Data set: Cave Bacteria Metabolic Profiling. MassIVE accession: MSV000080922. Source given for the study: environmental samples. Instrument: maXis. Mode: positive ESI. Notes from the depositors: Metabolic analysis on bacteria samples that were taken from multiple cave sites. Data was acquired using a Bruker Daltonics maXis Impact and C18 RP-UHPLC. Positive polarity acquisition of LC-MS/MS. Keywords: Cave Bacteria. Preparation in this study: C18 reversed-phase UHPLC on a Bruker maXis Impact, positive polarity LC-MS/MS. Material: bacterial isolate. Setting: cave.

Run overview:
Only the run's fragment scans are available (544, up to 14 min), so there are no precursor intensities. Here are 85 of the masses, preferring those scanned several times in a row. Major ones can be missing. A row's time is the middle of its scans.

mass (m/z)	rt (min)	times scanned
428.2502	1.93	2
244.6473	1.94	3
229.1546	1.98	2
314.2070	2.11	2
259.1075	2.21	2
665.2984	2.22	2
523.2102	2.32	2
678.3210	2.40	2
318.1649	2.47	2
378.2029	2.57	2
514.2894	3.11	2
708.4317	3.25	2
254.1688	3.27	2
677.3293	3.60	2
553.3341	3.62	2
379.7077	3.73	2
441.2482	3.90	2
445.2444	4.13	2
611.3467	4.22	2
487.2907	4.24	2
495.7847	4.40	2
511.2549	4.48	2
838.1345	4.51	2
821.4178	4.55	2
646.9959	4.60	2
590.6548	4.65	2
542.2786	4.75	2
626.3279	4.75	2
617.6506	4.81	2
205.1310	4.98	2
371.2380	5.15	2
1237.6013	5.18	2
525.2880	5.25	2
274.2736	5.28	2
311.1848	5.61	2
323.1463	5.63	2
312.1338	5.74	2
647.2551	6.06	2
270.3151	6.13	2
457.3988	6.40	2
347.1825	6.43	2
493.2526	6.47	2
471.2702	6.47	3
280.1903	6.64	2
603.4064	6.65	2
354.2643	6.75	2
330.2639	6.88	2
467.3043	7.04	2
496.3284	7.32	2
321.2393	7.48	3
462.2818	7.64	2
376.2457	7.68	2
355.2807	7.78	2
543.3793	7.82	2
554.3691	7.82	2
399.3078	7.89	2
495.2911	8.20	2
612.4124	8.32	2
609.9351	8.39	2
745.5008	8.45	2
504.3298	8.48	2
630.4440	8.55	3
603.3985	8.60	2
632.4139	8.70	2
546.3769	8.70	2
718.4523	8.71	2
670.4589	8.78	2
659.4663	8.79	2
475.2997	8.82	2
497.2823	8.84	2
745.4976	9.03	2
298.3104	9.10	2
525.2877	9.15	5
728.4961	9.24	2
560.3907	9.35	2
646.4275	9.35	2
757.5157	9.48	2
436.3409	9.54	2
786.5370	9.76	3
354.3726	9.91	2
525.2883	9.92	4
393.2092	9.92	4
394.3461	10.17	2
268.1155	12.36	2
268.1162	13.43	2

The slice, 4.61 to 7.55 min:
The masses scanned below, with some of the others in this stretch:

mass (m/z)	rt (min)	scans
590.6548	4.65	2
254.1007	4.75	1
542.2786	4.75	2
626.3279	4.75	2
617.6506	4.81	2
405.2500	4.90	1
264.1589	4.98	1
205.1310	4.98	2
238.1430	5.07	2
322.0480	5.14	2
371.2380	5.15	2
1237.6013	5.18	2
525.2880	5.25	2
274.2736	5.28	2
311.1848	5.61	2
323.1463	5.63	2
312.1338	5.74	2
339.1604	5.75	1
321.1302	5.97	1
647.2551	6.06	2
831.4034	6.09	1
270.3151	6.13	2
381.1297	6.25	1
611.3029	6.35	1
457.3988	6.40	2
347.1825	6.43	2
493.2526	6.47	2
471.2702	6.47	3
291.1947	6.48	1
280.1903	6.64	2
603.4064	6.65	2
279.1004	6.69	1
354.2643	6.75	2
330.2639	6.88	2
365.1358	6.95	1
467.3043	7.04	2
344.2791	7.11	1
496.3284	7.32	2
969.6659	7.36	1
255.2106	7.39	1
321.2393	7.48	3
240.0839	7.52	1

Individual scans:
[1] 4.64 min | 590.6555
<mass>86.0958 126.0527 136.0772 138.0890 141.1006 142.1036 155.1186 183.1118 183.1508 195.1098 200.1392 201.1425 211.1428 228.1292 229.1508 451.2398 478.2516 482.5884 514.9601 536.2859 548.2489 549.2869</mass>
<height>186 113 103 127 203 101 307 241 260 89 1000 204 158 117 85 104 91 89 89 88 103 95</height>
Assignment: Small ions: 86.0958 C5H12N+.

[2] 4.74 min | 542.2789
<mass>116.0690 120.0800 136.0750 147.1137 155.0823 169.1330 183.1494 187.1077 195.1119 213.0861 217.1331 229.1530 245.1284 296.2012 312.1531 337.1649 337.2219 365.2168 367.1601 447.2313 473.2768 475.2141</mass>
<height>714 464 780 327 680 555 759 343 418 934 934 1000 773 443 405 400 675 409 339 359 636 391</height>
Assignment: Small ions: 116.0690 C5H10NO2+. Tentative formulas, best first: C31H41KN3O3+ 0.61. Top candidate: [M+K]+ of C31H41N3O3.

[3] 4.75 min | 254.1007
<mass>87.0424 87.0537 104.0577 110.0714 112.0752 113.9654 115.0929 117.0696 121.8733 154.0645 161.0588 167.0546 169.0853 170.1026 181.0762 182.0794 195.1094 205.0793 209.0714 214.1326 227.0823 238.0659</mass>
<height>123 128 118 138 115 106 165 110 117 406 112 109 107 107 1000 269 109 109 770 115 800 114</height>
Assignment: Small ions: 87.0537 C3H7N2O+, 87.0424 C4H7O2+.

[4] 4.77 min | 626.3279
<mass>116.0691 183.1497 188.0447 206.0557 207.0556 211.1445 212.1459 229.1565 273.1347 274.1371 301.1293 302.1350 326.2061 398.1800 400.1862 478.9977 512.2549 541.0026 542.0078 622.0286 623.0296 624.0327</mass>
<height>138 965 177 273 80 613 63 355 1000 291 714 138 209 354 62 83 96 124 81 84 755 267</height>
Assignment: Ion C31H44N7O7+, likely [M+H]+ of C31H43N7O7; structure open.

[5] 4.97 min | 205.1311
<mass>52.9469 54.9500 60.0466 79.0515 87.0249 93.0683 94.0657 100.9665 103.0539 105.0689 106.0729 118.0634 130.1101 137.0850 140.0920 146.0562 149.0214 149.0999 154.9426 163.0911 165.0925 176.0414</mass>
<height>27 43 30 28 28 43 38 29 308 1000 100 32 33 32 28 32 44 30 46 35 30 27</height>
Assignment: Tentative formulas, best first: C12H17N2O+ 0.15.

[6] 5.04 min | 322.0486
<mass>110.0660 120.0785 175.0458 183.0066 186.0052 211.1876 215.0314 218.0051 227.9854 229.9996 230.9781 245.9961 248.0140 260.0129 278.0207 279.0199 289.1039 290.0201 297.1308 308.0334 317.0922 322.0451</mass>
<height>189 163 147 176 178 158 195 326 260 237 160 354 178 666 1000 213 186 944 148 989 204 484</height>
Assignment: Precursor loses CH4O to 290.0201. Tentative formulas, best first: C13H12N3O5S+ 0.46.

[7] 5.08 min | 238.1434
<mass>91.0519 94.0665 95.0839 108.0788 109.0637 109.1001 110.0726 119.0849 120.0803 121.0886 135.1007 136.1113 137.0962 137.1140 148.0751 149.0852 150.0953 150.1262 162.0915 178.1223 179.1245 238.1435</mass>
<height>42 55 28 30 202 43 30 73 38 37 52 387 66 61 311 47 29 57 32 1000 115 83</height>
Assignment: Precursor loses C2H4O2 to 178.1223. Ion C13H20NO3+, likely [M+H]+ of C13H19NO3; structure open.

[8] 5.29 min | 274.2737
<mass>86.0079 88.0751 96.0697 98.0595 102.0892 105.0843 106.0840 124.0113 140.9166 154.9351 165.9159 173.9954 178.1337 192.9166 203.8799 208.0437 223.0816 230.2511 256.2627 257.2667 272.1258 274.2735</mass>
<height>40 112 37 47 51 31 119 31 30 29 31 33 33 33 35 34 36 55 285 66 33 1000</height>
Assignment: Precursor loses H2O to 256.2627. Ion formula probably C16H36NO2+.

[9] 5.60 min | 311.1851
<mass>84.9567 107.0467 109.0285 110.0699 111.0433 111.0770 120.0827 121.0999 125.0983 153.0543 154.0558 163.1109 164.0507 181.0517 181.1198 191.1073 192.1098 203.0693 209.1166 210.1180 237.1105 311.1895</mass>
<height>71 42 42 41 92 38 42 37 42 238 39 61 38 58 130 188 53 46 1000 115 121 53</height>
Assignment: Ion C17H27O5+, likely [M+H]+ of C17H26O5; structure open.

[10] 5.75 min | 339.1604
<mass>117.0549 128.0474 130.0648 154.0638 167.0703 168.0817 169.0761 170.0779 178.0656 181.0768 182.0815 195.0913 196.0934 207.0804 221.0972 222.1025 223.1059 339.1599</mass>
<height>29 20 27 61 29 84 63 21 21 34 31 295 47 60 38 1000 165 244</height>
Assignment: Ion C22H19N4+, likely [M+H]+ of C22H18N4; structure open.
Chance of each structure for C22H18N4 [M+H]+: 2,5-bis(3-indolylmethyl)pyrazine, c1ccc2c(Cc3cnc(Cc4c[nH]c5ccccc45)cn3)c[nH]c2c1 (45%); other (55%)

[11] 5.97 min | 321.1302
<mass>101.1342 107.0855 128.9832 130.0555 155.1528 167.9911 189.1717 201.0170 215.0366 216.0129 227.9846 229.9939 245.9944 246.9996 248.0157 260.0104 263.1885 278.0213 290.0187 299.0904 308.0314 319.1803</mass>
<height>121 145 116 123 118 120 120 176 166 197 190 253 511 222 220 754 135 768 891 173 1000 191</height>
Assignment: Small ions: 155.1528 C9H19N2+, 101.1342 C7H17+.

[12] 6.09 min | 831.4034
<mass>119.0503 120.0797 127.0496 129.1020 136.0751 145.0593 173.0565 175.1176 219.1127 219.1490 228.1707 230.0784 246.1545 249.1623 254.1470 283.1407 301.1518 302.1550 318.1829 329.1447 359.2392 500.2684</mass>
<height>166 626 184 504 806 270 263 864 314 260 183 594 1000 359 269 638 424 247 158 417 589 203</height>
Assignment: Small ions: 145.0593 C5H9N2O3+.

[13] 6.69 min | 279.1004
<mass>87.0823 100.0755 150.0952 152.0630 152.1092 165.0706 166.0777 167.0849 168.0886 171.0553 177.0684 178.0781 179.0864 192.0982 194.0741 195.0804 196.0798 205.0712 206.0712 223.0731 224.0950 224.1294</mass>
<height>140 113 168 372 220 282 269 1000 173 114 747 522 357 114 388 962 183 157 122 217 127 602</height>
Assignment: Ion formula C18H15O3+; adduct and structure open.
Chance of each structure for C18H14O3 [M+H]+: 2-ethoxy-3-phenylnaphthalene-1,4-dione, CCOC1=C(c2ccccc2)C(=O)c2ccccc2C1=O (29%); other (71%)

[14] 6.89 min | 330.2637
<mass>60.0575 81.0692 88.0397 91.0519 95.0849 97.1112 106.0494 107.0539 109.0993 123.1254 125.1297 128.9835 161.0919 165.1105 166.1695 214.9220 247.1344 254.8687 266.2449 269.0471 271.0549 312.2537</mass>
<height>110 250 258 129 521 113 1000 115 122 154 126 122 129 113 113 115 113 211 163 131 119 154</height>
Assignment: Ion formula C18H36NO4+; adduct and structure open. Class: Carboxylic acids and derivatives.

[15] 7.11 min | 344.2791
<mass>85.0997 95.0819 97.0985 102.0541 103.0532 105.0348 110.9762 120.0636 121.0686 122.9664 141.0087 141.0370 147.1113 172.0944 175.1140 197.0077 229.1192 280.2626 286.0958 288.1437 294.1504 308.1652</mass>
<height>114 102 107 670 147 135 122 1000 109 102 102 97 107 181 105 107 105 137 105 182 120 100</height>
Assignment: Precursor loses CH2O2 + H2O to 280.2626. Ion formula C19H38NO4+; adduct and structure open. Some main peaks are unassigned, so the spectrum may be mixed.

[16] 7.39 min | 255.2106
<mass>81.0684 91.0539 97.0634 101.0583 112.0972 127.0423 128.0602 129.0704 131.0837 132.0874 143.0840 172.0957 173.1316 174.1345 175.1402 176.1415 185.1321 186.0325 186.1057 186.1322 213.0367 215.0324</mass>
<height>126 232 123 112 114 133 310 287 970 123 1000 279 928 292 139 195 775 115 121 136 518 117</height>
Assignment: Ion formula C19H27+; adduct and structure open. A better scan would help confirm this.
Chance of each structure: 18-Norabieta-8,11,13-trien-4-ol, CC(C)c1ccc2c(c1)CCC1C(C)(O)CCCC21C as [M+H-H2O]+ (28%); CC1=CCCC2(C)c3ccc(C(C)C)cc3CCC12 as [M+H]+ (in silico) (5%); CC1=CCC2(C)c3ccc(C(C)C)cc3CCC2C1 as [M+H]+ (3%); other (64%)

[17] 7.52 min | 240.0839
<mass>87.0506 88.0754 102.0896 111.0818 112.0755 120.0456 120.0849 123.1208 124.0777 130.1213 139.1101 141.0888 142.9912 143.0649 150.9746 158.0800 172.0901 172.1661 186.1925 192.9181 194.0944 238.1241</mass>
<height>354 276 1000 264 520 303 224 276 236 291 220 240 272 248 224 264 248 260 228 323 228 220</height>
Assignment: Small ions: 124.0777 C7H10NO+, 88.0754 C4H10NO+.

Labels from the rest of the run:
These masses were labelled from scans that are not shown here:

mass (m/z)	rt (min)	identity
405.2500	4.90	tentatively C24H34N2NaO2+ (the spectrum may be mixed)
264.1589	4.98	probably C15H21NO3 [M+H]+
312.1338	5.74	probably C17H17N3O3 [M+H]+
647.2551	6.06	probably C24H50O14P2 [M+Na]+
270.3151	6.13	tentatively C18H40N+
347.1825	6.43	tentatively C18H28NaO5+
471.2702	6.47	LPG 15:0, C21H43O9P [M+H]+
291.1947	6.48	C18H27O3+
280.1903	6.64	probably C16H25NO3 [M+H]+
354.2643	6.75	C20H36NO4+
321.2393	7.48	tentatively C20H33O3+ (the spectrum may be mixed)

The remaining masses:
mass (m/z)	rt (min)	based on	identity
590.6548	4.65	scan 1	not assigned
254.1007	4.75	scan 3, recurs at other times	not assigned (perhaps background, or a peak's tail)
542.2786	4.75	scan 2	not assigned
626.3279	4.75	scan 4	probably C31H43N7O7 [M+H]+
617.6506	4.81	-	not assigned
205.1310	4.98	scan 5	not assigned
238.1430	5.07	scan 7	probably C13H19NO3 [M+H]+
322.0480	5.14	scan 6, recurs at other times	not assigned (perhaps background, or a peak's tail)
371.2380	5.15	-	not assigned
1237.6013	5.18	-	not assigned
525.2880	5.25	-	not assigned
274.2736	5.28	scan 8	tentatively C16H36NO2+
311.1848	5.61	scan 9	probably C17H26O5 [M+H]+
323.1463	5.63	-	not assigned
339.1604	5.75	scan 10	probably C22H18N4 [M+H]+
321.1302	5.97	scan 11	not assigned
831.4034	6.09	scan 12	not assigned
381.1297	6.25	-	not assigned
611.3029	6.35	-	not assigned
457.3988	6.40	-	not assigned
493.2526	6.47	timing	probably [M+Na]+ of the molecule that gives 471.2702 (LPG 15:0)
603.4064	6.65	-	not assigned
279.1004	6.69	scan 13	C18H15O3+
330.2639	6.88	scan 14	C18H36NO4+
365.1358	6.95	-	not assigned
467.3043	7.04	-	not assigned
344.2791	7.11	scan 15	probably C19H38NO4+ (the spectrum may be mixed)
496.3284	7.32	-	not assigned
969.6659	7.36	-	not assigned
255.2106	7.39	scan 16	probably C19H27+
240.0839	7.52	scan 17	not assigned

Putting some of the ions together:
- At 6.47 min, 2 masses probably come from one molecule, LPG 15:0 (C21H43O9P): 471.2702 [M+H]+ and 493.2526 [M+Na]+.